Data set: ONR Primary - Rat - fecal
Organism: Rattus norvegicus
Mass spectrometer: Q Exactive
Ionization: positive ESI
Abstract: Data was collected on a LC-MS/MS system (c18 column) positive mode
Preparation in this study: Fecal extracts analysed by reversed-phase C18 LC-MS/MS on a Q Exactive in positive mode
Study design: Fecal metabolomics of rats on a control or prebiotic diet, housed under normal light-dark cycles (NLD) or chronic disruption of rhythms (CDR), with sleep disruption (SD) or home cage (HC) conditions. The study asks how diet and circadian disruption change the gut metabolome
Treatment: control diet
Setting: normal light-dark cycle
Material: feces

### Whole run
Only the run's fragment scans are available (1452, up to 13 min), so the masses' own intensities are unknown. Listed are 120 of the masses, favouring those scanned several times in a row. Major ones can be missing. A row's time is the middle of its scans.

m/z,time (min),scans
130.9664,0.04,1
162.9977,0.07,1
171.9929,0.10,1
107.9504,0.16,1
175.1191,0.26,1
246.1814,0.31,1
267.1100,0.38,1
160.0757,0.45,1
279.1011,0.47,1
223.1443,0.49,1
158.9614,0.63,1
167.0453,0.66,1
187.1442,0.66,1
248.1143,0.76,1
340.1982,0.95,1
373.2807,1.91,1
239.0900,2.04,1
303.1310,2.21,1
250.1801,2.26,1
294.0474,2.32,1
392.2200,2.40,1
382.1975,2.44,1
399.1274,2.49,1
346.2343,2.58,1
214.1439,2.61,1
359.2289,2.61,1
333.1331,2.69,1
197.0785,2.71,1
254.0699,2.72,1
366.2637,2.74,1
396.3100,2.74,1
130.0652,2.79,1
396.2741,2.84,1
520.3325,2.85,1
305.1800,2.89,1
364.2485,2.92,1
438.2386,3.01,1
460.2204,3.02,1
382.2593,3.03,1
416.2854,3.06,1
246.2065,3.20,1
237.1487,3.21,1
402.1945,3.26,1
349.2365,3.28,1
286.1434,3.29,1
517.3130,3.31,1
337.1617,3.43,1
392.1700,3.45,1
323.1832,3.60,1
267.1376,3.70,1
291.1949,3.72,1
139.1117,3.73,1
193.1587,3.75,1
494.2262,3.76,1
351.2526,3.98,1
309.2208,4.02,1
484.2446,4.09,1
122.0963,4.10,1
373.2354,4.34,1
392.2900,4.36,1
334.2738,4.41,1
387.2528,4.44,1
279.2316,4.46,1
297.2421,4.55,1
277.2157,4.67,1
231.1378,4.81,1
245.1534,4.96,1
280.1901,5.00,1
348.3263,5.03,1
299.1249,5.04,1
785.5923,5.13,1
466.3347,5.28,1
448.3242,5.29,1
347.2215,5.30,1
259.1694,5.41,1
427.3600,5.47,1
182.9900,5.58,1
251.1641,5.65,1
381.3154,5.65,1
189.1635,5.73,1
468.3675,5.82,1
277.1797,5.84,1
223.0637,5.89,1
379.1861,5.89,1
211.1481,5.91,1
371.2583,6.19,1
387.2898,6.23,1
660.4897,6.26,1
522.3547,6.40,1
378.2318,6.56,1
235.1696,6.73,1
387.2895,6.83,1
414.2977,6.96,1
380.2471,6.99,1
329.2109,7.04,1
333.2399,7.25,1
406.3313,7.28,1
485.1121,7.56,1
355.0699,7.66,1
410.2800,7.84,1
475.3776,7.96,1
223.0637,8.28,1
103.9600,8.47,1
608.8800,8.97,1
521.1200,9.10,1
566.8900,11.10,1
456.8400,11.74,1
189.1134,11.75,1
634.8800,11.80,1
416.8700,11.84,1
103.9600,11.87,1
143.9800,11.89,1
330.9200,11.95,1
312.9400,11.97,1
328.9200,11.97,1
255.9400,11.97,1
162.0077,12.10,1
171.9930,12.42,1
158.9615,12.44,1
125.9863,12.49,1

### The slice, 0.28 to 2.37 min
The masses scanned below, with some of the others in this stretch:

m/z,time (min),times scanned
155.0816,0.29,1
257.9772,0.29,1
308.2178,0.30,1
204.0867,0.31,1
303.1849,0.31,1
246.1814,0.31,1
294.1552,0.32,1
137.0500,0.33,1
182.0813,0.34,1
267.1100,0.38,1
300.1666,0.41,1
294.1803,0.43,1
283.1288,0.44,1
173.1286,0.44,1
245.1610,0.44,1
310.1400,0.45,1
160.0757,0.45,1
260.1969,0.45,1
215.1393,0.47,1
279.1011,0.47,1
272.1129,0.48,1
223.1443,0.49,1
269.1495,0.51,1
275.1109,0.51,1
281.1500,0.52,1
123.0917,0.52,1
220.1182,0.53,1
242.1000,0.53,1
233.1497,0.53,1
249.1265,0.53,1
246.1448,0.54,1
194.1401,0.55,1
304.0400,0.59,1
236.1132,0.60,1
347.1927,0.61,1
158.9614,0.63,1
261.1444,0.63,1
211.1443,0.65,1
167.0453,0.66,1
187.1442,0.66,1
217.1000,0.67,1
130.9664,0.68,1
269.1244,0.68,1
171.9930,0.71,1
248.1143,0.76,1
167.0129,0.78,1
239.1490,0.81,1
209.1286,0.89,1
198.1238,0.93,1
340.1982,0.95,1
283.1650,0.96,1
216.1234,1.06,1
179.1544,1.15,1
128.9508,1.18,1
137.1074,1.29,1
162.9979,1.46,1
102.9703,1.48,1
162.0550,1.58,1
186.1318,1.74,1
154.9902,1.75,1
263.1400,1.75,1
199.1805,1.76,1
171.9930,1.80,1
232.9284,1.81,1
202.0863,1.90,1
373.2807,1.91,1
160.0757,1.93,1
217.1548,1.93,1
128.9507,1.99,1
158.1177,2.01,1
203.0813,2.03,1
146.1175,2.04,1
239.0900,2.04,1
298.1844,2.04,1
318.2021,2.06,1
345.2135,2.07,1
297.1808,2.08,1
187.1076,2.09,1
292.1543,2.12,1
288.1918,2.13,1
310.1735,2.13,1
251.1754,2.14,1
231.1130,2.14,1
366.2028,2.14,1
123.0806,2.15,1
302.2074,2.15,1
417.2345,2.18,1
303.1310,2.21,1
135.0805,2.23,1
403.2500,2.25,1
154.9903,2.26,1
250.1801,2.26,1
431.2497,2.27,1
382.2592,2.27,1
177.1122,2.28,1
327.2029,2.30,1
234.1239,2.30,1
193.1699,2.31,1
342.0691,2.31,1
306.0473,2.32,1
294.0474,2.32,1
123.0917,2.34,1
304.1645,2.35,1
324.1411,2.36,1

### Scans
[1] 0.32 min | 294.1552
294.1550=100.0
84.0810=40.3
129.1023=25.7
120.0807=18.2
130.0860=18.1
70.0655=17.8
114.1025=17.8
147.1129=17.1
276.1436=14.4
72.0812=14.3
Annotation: Ion formula probably C12H24NO7+. Another ion of the same compound would help confirm this.
Peaks:
- 70.0655: C4H8N+
- 72.0812: C4H10N+
- 84.0810: C5H10N+
- 120.0807: C8H10N+
- 130.0860: C6H12NO2+ (loss of C6H12O5)
- 276.1436: C12H22NO6+ (loss of H2O)
- 294.1550: C12H24NO7+ (precursor)

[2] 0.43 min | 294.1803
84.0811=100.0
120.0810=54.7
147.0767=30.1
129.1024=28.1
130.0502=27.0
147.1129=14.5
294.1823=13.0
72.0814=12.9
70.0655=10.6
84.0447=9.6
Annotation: C15H24N3O3+; most likely C15H23N3O3 as [M+H]+. No structure assigned.
Structure candidates for C15H23N3O3 [M+H]+, most likely first:
- 47% Lysylphenylalanine, NCCCCC(N)C(=O)NC(Cc1ccccc1)C(=O)O
- 11% phenylalanyllysine, NCCCCC(NC(=O)C(N)Cc1ccccc1)C(=O)O
- 42% none of these
Peaks:
- 70.0655: C4H8N+
- 72.0814: C4H10N+
- 84.0447: C4H6NO+
- 84.0811: C5H10N+
- 120.0810: C8H10N+ (loss of C7H14N2O3)
- 129.1024: C6H13N2O+ (loss of C9H11NO2)
- 130.0502: C5H8NO3+ (loss of C10H16N2)
- 147.0767: C5H11N2O3+ (loss of C10H13N)
- 147.1129: C6H15N2O2+ (loss of C9H9NO)
- 294.1823: C15H24N3O3+ (precursor)

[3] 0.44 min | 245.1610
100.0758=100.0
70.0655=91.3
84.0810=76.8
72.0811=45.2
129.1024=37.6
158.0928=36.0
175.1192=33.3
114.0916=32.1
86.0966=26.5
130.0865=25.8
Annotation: C10H21N4O3+; most likely C10H20N4O3 as [M+H]+. No structure assigned.
Peaks:
- 70.0655: C4H8N+ (loss of C6H13N3O3)
- 72.0811: C4H10N+ (loss of C6H11N3O3)
- 84.0810: C5H10N+ (loss of C5H11N3O3)
- 86.0966: C5H12N+ (loss of C5H9N3O3)
- 100.0758: C5H10NO+ (loss of C5H11N3O2)
- 114.0916: C6H12NO+ (loss of C4H9N3O2)
- 129.1024: C6H13N2O+ (loss of C4H8N2O2)
- 130.0865: C6H12NO2+ (loss of C4H9N3O)
- 158.0928: C6H12N3O2+ (loss of C4H9NO)
- 175.1192: C6H15N4O2+ (loss of C4H6O)

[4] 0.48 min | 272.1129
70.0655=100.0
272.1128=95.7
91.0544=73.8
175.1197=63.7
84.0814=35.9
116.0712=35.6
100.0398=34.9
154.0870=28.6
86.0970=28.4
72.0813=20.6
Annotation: Ion formula probably C12H18NO6+. Another ion of the same compound would help confirm this.
Peaks:
- 70.0655: C4H8N+
- 72.0813: C4H10N+
- 84.0814: C5H10N+ (loss of C7H8O6)
- 86.0970: C5H12N+ (loss of C7H6O6)
- 91.0544: C7H7+ (loss of C5H11NO6)
- 100.0398: C4H6NO2+ (loss of C8H12O4)
- 116.0712: C5H10NO2+ (loss of C7H8O4)
- 154.0870: C8H12NO2+ (loss of C4H6O4)
- 272.1128: C12H18NO6+ (precursor)

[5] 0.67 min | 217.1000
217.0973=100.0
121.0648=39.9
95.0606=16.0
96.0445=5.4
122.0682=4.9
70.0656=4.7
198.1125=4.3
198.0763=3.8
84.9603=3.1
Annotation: C12H13N2O2+; most likely C12H12N2O2 as [M+H]+. No structure assigned.
Peaks:
- 70.0656: C4H8N+ (loss of C8H5NO2)
- 95.0606: C5H7N2+ (loss of C7H6O2)
- 96.0445: C5H6NO+ (loss of C7H7NO)
- 121.0648: C8H9O+ (loss of C4H4N2O)
- 217.0973: C12H13N2O2+ (precursor)

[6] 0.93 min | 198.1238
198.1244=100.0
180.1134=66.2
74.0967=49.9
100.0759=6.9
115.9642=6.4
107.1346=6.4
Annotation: C9H16N3O2+; most likely C9H15N3O2 as [M+H]+. No structure assigned.
Structure candidates for C9H15N3O2 [M+H]+, most likely first:
- 13% O=C(O)CCCNCCc1cnc[nH]1 (in silico)
- 3% CC(CC(=O)O)NCCc1c[nH]cn1
- 84% none of these
Peaks:
- 74.0967: C4H12N+ (loss of C5H4N2O2)
- 100.0759: C5H10NO+ (loss of C4H6N2O)
- 180.1134: C9H14N3O+ (loss of H2O)
- 198.1244: C9H16N3O2+ (precursor)

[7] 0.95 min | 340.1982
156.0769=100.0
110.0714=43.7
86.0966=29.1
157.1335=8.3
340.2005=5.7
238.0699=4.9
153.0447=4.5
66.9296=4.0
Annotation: C15H26N5O4+; most likely C15H25N5O4 as [M+H]+. No structure assigned.
Structure candidates for C15H25N5O4 [M+H]+, most likely first:
- 46% CCC(C)C(NC(=O)C(C)N)C(=O)NC(Cc1cnc[nH]1)C(=O)O
- 5% CC(C)CC(NC(=O)C(C)N)C(=O)NC(Cc1cnc[nH]1)C(=O)O
- 49% none of these
Peaks:
- 86.0966: C5H12N+
- 110.0714: C5H8N3+
- 156.0769: C6H10N3O2+ (loss of C9H16N2O2)
- 157.1335: C8H17N2O+ (loss of C7H9N3O3)
- 340.2005: C15H26N5O4+ (precursor)

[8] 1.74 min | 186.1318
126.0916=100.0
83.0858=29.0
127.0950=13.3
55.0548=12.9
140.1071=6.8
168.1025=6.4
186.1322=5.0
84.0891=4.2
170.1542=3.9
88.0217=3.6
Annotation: C9H17N2O2+; most likely C9H16N2O2 as [M+H]+. No structure assigned. What was isolated is the M+1 isotope of that ion.

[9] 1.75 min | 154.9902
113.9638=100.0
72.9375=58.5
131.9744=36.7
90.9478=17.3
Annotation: Reads as inorganic or metal-containing ion.

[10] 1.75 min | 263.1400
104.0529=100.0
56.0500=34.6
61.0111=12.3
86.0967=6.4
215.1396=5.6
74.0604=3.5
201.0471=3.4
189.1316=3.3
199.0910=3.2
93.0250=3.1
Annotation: Low-mass fragments fit 86.0967 C5H12N+, 56.0500 C3H6N+.

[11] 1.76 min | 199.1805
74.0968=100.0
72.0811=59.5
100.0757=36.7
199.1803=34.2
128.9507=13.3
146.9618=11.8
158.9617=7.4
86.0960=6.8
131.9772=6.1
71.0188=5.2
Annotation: C11H23N2O+; most likely C11H22N2O as [M+H]+. No structure assigned.
Structure candidates for C11H22N2O [M+H]+, most likely first:
- 36% 3-cyclohexyl-1,1-diethylurea, CCN(CC)C(=O)NC1CCCCC1
- 64% none of these
Peaks:
- 72.0811: C4H10N+ (loss of C7H13NO)
- 74.0968: C4H12N+ (loss of C7H11NO)
- 86.0960: C5H12N+ (loss of C6H11NO)
- 100.0757: C5H10NO+ (loss of C6H13N)
- 199.1803: C11H23N2O+ (precursor)

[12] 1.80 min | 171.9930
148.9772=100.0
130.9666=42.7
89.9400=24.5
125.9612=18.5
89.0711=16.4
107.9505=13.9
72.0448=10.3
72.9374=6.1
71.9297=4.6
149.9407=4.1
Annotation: Reads as inorganic or metal-containing ion.

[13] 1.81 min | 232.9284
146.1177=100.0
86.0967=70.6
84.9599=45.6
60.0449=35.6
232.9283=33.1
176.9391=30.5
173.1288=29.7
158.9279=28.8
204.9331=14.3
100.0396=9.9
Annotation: Mass differences fit CO to 204.9331, C2H2O3 to 158.9279.

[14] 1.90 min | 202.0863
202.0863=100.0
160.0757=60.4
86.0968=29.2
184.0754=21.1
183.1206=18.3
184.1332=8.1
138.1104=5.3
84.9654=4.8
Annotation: Level 4: C12H11NO2 | [M+H]+.
Peaks:
- 160.0757: C10H10NO+ (loss of C2H2O)
- 184.0754: C12H10NO+ (loss of H2O)
- 202.0863: C12H12NO2+ (precursor)

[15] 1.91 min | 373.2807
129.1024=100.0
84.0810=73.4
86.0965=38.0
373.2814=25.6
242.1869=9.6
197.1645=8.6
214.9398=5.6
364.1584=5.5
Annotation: [M+H]+ of C18H36N4O4; a weak lead is Leu-Lys-Leu, CC(C)CC(N)C(=O)NC(CCCCN)C(=O)NC(CC(C)C)C(=O)O or something close to it.
Peaks:
- 84.0810: C5H10N+
- 86.0965: C5H12N+
- 129.1024: C6H13N2O+
- 197.1645: C11H21N2O+ (loss of C7H16N2O3)
- 242.1869: C12H24N3O2+ (loss of C6H13NO2)
- 373.2814: C18H37N4O4+ (precursor)

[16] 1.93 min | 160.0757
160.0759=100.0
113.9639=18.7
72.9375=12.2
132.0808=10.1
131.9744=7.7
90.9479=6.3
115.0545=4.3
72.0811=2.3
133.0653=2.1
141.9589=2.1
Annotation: Composition C10H10NO+; not identified further.

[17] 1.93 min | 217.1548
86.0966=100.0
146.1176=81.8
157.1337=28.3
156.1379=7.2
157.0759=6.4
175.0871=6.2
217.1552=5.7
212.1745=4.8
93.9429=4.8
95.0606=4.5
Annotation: C10H21N2O3+; most likely C10H20N2O3 as [M+H]+. No structure assigned.
Peaks:
- 86.0966: C5H12N+ (loss of C5H9NO3)
- 95.0606: C5H7N2+
- 146.1176: C7H16NO2+ (loss of C3H5NO)
- 156.1379: C9H18NO+ (loss of CH3NO2)
- 157.1337: C8H17N2O+ (loss of C2H4O2)
- 217.1552: C10H21N2O3+ (precursor)

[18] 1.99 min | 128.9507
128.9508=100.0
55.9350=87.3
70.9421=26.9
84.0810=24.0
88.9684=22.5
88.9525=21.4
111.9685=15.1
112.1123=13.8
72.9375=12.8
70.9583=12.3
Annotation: Reads as inorganic or metal-containing ion.

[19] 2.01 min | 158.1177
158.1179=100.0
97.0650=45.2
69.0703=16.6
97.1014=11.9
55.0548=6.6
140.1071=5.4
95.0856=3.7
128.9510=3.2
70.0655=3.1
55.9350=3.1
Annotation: Composition C8H16NO2+; not identified further.
Peaks:
- 55.0548: C4H7+ (loss of C4H9NO2)
- 69.0703: C5H9+ (loss of C3H7NO2)
- 70.0655: C4H8N+ (loss of C4H8O2)
- 95.0856: C7H11+ (loss of CH5NO2)
- 97.0650: C6H9O+ (loss of C2H7NO)
- 97.1014: C7H13+ (loss of CH3NO2)
- 140.1071: C8H14NO+ (loss of H2O)
- 158.1179: C8H16NO2+ (precursor)

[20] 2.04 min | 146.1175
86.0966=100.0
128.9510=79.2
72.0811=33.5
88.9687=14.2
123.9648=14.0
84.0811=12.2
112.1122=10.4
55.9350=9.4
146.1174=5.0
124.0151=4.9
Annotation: Composition C7H16NO2+; not identified further.
Peaks:
- 72.0811: C4H10N+ (loss of C3H6O2)
- 84.0811: C5H10N+ (loss of C2H6O2)
- 86.0966: C5H12N+ (loss of C2H4O2)
- 146.1174: C7H16NO2+ (precursor)

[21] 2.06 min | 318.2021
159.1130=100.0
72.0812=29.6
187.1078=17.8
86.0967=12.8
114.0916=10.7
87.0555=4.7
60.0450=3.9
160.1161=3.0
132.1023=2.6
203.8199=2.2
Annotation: C14H28N3O5+; most likely C14H27N3O5 as [M+H]+. No structure assigned. Likely class: Carboxylic acids and derivatives.
Structure candidates for C14H27N3O5 [M+H]+, most likely first:
- 15% Ser-Val-Leu, CC(C)CC(NC(=O)C(NC(=O)C(N)CO)C(C)C)C(=O)O
- 12% Ser-Val-Ile, CCC(C)C(NC(=O)C(NC(=O)C(N)CO)C(C)C)C(=O)O
- 73% none of these
Peaks:
- 72.0812: C4H10N+
- 86.0967: C5H12N+
- 87.0555: C3H7N2O+
- 114.0916: C6H12NO+
- 159.1130: C7H15N2O2+ (loss of C7H13NO3)
- 187.1078: C8H15N2O3+ (loss of C6H13NO2)

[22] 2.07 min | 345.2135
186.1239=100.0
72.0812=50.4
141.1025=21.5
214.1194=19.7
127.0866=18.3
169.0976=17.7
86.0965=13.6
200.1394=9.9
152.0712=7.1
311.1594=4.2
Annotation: C15H29N4O5+; most likely C15H28N4O5 as [M+H]+. No structure assigned.
Structure candidates for C15H28N4O5 [M+H]+, most likely first:
- 11% Asn-Val-Ile, CCC(C)C(NC(=O)C(NC(=O)C(N)CC(N)=O)C(C)C)C(=O)O
- 5% Asn-Val-Leu, CC(C)CC(NC(=O)C(NC(=O)C(N)CC(N)=O)C(C)C)C(=O)O
- 84% none of these
Peaks:
- 72.0812: C4H10N+
- 86.0965: C5H12N+
- 127.0866: C6H11N2O+
- 141.1025: C7H13N2O+
- 152.0712: C8H10NO2+ (loss of C7H19N3O3)
- 169.0976: C8H13N2O2+ (loss of C7H16N2O3)
- 186.1239: C8H16N3O2+ (loss of C7H13NO3)
- 200.1394: C9H18N3O2+ (loss of C6H11NO3)
- 214.1194: C9H16N3O3+ (loss of C6H13NO2)

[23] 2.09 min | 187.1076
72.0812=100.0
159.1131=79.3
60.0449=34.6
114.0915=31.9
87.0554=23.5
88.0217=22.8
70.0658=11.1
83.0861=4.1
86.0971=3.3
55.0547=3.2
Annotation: Composition C8H15N2O3+; not identified further.
Peaks:
- 60.0449: C2H6NO+ (loss of C6H9NO2)
- 70.0658: C4H8N+ (loss of C4H7NO3)
- 72.0812: C4H10N+ (loss of C4H5NO3)
- 83.0861: C6H11+ (loss of C2H4N2O3)
- 87.0554: C3H7N2O+ (loss of C5H8O2)
- 114.0915: C6H12NO+ (loss of C2H3NO2)
- 159.1131: C7H15N2O2+ (loss of CO)

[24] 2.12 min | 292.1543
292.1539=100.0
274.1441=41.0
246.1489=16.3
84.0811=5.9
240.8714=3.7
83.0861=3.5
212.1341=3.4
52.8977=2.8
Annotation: C16H22NO4+; most likely C16H21NO4 as [M+H]+. No structure assigned.
Structure candidates for C16H21NO4 [M+H]+, most likely first:
- 21% O=C1CC2CC3C(=O)C4(O)N5CCCC13C4(C2)C(O)CC5
- 4% O=C1C=C2C(O)(CCCN3CCC4=CCC(O)CC423)CO1
- 75% none of these
Peaks:
- 83.0861: C6H11+
- 84.0811: C5H10N+
- 246.1489: C15H20NO2+ (loss of CH2O2)
- 274.1441: C16H20NO3+ (loss of H2O)
- 292.1539: C16H22NO4+ (precursor)

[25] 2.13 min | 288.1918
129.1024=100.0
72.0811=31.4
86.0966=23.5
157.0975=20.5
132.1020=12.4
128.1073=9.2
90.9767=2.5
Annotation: C13H26N3O4+; most likely C13H25N3O4 as [M+H]+. No structure assigned.
Structure candidates for C13H25N3O4 [M+H]+, most likely first:
- 32% Gly-Val-Leu, CC(C)CC(NC(=O)C(NC(=O)CN)C(C)C)C(=O)O
- 7% Gly-Val-Ile, CCC(C)C(NC(=O)C(NC(=O)CN)C(C)C)C(=O)O
- 61% none of these
Peaks:
- 72.0811: C4H10N+
- 86.0966: C5H12N+
- 128.1073: C7H14NO+ (loss of C6H12N2O3)
- 129.1024: C6H13N2O+ (loss of C7H13NO3)
- 132.1020: C6H14NO2+ (loss of C7H12N2O2)
- 157.0975: C7H13N2O2+ (loss of C6H13NO2)

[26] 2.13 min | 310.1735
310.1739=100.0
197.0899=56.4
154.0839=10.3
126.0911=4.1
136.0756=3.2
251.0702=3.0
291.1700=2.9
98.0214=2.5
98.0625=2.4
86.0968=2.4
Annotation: Appears at about the same time as scan 25, and together they fit one molecule, C13H25N3O4, as [M+H]+ there and [M+Na]+ here. The ion is then C13H25N3NaO4+.
Peaks:
- 86.0968: C5H12N+
- 98.0214: C2H5NNaO2+
- 126.0911: C7H12NO+ (loss of C6H13N2NaO3)
- 136.0756: C8H10NO+
- 154.0839: C6H13NNaO2+ (loss of C7H12N2O2)
- 197.0899: C7H14N2NaO3+ (loss of C6H11NO)
- 310.1739: C13H25N3NaO4+ (precursor)

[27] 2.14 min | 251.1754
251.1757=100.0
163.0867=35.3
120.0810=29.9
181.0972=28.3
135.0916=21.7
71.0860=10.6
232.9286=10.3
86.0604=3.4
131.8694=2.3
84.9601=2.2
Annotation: C14H23N2O2+; most likely C14H22N2O2 as [M+H]+. No structure assigned.
Peaks:
- 71.0860: C5H11+ (loss of C9H12N2O2)
- 86.0604: C4H8NO+ (loss of C10H15NO)
- 120.0810: C8H10N+ (loss of C6H13NO2)
- 135.0916: C8H11N2+ (loss of C6H12O2)
- 163.0867: C9H11N2O+ (loss of C5H12O)
- 181.0972: C9H13N2O2+ (loss of C5H10)
- 251.1757: C14H23N2O2+ (precursor)

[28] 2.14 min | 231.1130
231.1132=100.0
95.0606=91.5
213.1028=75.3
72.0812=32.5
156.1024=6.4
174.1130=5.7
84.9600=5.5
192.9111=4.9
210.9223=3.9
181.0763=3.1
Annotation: C13H15N2O2+; most likely C13H14N2O2 as [M+H]+. No structure assigned.
Peaks:
- 72.0812: C4H10N+ (loss of C9H5NO2)
- 95.0606: C5H7N2+ (loss of C8H8O2)
- 213.1028: C13H13N2O+ (loss of H2O)
- 231.1132: C13H15N2O2+ (precursor)

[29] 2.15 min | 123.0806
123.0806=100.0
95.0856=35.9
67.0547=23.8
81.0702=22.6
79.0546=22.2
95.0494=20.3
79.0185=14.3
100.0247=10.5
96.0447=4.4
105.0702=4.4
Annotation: Composition C8H11O+; not identified further.
Peaks:
- 67.0547: C5H7+ (loss of C3H4O)
- 79.0185: C5H3O+ (loss of C3H8)
- 79.0546: C6H7+ (loss of C2H4O)
- 81.0702: C6H9+ (loss of C2H2O)
- 95.0494: C6H7O+ (loss of C2H4)
- 95.0856: C7H11+ (loss of CO)
- 105.0702: C8H9+ (loss of H2O)
- 123.0806: C8H11O+ (precursor)

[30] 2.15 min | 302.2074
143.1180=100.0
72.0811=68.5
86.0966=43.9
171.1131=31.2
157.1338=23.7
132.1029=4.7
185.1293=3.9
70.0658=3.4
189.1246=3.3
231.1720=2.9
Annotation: C14H28N3O4+; most likely C14H27N3O4 as [M+H]+. No structure assigned.
Structure candidates for C14H27N3O4 [M+H]+, most likely first:
- 18% Ala-Val-Ile, CCC(C)C(NC(=O)C(NC(=O)C(C)N)C(C)C)C(=O)O
- 12% Ala-Val-Leu, CC(C)CC(NC(=O)C(NC(=O)C(C)N)C(C)C)C(=O)O
- 70% none of these
Peaks:
- 72.0811: C4H10N+
- 86.0966: C5H12N+
- 132.1029: C6H14NO2+ (loss of C8H14N2O2)
- 143.1180: C7H15N2O+ (loss of C7H13NO3)
- 157.1338: C8H17N2O+ (loss of C6H11NO3)
- 171.1131: C8H15N2O2+ (loss of C6H13NO2)

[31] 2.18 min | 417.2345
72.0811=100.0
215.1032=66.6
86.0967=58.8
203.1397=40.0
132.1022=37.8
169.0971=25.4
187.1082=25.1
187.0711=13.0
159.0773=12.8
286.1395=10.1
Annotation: C18H33N4O7+; most likely C18H32N4O7 as [M+H]+. No structure assigned.
Structure candidates for C18H32N4O7 [M+H]+, most likely first:
- 6% CCC(C)C(NC(=O)C(C)NC(=O)C(CC(=O)O)NC(=O)C(N)C(C)C)C(=O)O (in silico)
- 6% CC(C)CC(NC(=O)C(C)NC(=O)C(CC(=O)O)NC(=O)C(N)C(C)C)C(=O)O (in silico)
- 88% none of these
Peaks:
- 72.0811: C4H10N+
- 86.0967: C5H12N+
- 132.1022: C6H14NO2+
- 159.0773: C6H11N2O3+
- 169.0971: C8H13N2O2+
- 187.0711: C7H11N2O4+
- 187.1082: C8H15N2O3+
- 203.1397: C9H19N2O3+
- 215.1032: C9H15N2O4+
- 286.1395: C12H20N3O5+ (loss of C6H13NO2)

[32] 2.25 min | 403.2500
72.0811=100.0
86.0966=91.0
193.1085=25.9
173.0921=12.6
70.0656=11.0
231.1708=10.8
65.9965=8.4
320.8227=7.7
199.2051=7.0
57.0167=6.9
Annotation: Low-mass fragments fit 173.0921 C7H13N2O3+, 86.0966 C5H12N+, 72.0811 C4H10N+, 70.0656 C4H8N+. Often a marker: 86.0966 (leucine or isoleucine immonium); isomers are possible.

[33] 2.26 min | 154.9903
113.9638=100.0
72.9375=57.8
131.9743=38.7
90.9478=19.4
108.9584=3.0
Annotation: Reads as inorganic or metal-containing ion.

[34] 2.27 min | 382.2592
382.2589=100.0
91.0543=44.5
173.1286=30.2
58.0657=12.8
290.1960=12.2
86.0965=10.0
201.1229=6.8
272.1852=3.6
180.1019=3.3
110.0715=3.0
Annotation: Ion formula probably C21H36NO5+. A better scan would help confirm this.
Peaks:
- 58.0657: C3H8N+
- 86.0965: C5H12N+
- 91.0543: C7H7+
- 180.1019: C10H14NO2+
- 272.1852: C14H26NO4+ (loss of C7H10O)
- 290.1960: C14H28NO5+ (loss of C7H8)
- 382.2589: C21H36NO5+ (precursor)

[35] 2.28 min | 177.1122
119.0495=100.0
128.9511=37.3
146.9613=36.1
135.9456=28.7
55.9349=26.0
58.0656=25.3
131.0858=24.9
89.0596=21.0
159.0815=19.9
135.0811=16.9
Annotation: C8H17O4+; most likely C8H16O4 as [M+H]+. No structure assigned. Much of the strong signal is not assigned to this ion.

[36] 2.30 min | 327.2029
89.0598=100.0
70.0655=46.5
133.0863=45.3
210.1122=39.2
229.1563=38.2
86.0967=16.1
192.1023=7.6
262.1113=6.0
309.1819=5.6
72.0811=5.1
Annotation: Low-mass fragments fit 133.0863 C6H13O3+, 89.0598 C4H9O2+, 86.0967 C5H12N+, 72.0811 C4H10N+, 70.0655 C4H8N+. Often a marker: 133.0863 (polyethylene glycol unit), 89.0598 (polyethylene glycol unit), 86.0967 (leucine or isoleucine immonium); isomers are possible. Ranked ion formulas (unconfirmed): C15H27N4O4+, score 0.42.

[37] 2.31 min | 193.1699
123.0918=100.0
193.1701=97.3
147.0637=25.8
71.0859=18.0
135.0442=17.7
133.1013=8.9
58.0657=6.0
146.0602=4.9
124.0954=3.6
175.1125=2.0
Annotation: Ion formula probably C12H21N2+.
Peaks:
- 58.0657: C3H8N+ (loss of C9H13N)
- 71.0859: C5H11+ (loss of C7H10N2)
- 123.0918: C7H11N2+ (loss of C5H10)
- 133.1013: C10H13+ (loss of C2H8N2)
- 193.1701: C12H21N2+ (precursor)

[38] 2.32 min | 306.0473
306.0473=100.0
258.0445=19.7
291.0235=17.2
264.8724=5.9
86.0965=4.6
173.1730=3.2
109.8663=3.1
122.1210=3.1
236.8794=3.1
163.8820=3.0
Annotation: Mass differences fit CH4S to 258.0445. Low-mass fragments fit 86.0965 C5H12N+. Often a marker: 86.0965 (leucine or isoleucine immonium); isomers are possible.

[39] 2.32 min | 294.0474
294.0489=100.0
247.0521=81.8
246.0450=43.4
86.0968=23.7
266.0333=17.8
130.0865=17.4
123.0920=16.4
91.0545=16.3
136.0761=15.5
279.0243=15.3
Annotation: Ion formula probably C11H12N5OS2+. A better scan would help confirm this.
Structure candidates for C11H11N5OS2 [M+H]+, most likely first:
- 24% CSc1csc(Cc2nc3nc(N)[nH]c(=O)c3[nH]2)c1
- 76% none of these
Peaks:
- 91.0545: C7H7+
- 136.0761: C8H10NO+ (loss of C3H2N4S2)
- 246.0450: C10H8N5OS+ (loss of CH4S)
- 247.0521: C10H9N5OS+•
- 279.0243: C10H9N5OS2+•
- 294.0489: C11H12N5OS2+ (precursor)

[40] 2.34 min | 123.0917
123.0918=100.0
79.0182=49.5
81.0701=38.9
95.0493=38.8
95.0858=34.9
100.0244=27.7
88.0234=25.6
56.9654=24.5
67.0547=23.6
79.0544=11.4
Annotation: Ion formula probably C7H11N2+. A better scan would help confirm this.

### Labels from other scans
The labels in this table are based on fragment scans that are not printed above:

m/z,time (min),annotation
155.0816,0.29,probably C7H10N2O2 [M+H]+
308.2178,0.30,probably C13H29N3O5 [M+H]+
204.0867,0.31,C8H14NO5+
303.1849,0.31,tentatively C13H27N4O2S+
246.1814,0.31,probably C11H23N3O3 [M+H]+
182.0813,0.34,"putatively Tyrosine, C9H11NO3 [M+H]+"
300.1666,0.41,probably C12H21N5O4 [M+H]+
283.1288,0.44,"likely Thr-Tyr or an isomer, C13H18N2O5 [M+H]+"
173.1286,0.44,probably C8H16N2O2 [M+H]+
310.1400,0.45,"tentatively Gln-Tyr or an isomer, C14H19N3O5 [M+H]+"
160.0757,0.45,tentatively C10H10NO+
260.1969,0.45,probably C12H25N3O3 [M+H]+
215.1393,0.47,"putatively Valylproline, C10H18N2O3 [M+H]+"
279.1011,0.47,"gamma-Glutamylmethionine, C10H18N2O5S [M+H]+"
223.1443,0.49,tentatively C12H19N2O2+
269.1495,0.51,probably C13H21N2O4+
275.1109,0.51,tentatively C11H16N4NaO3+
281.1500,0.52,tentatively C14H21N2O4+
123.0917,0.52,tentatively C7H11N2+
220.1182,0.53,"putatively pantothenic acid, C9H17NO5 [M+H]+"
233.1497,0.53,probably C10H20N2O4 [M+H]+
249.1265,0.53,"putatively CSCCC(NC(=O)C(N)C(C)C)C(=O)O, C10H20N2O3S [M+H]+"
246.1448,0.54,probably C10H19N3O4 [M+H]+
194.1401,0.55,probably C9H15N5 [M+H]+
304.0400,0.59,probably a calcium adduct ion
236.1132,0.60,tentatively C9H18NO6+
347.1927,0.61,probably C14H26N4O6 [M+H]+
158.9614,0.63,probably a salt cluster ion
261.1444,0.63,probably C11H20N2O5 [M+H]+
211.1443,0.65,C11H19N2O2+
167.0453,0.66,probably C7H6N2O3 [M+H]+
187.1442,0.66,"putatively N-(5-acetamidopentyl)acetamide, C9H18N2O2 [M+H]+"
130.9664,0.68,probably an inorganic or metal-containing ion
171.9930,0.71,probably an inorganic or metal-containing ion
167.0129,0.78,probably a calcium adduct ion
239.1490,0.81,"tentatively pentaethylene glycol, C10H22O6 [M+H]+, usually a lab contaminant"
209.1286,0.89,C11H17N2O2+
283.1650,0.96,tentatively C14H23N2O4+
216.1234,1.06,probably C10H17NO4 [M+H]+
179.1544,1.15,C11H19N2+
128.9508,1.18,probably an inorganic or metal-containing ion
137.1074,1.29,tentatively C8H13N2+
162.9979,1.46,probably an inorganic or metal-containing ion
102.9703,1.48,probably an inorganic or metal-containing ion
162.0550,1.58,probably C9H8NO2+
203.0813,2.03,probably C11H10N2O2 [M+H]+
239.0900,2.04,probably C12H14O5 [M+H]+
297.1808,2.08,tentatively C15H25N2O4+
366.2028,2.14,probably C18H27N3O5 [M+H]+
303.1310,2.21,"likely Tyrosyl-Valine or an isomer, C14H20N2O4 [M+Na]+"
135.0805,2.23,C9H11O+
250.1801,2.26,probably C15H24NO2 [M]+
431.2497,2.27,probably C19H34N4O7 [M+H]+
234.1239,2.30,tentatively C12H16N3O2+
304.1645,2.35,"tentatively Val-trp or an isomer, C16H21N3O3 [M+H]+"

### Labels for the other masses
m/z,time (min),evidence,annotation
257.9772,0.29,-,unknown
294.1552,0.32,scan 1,tentatively C12H24NO7+
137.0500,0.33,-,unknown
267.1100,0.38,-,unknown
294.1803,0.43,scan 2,probably C15H23N3O3 [M+H]+
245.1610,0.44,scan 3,probably C10H20N4O3 [M+H]+
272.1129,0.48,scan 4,tentatively C12H18NO6+
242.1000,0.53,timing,probably [M+Na]+ of the molecule that gives 220.1182 (putatively pantothenic acid)
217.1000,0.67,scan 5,probably C12H12N2O2 [M+H]+
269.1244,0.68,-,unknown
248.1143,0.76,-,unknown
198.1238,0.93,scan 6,probably C9H15N3O2 [M+H]+
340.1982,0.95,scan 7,probably C15H25N5O4 [M+H]+
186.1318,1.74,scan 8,perhaps an isotope peak of C9H17N2O2+
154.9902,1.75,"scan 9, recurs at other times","probably an inorganic or metal-containing ion (perhaps background, or a peak's tail)"
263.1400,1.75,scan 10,unknown
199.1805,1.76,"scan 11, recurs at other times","probably C11H22N2O [M+H]+ (perhaps background, or a peak's tail)"
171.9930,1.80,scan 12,probably an inorganic or metal-containing ion
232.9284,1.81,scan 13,unknown
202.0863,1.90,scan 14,probably C12H11NO2 [M+H]+
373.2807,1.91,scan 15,"tentatively Leu-Lys-Leu or an isomer, C18H36N4O4 [M+H]+"
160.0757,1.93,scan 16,probably C10H10NO+
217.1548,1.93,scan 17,probably C10H20N2O3 [M+H]+
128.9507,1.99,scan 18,probably an inorganic or metal-containing ion
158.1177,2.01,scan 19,C8H16NO2+
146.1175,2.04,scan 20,C7H16NO2+
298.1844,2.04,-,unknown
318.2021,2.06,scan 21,probably C14H27N3O5 [M+H]+
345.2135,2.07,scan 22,probably C15H28N4O5 [M+H]+
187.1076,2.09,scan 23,C8H15N2O3+
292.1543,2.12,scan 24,probably C16H21NO4 [M+H]+
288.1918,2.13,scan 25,probably C13H25N3O4 [M+H]+
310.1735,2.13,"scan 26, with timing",probably [M+Na]+ of the molecule that gives 288.1918 (C13H25N3O4)
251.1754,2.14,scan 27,probably C14H22N2O2 [M+H]+
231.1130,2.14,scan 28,probably C13H14N2O2 [M+H]+
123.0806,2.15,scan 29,C8H11O+
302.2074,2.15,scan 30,probably C14H27N3O4 [M+H]+
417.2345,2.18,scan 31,probably C18H32N4O7 [M+H]+
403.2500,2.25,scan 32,unknown
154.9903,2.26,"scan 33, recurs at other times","probably an inorganic or metal-containing ion (perhaps background, or a peak's tail)"
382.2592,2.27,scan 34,tentatively C21H36NO5+
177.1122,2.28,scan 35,probably C8H16O4 [M+H]+ (the spectrum may be mixed)
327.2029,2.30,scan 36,unknown
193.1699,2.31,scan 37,tentatively C12H21N2+
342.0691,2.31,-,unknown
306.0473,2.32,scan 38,unknown
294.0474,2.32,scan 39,tentatively C11H12N5OS2+
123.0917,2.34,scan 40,tentatively C7H11N2+
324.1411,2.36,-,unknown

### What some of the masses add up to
- At 0.53 min, 2 masses probably come from one molecule, putatively pantothenic acid (C9H17NO5): 220.1182 [M+H]+ and 242.1000 [M+Na]+.
- At 2.13 min, 2 masses probably come from one molecule, C13H25N3O4: 288.1918 [M+H]+ and 310.1735 [M+Na]+.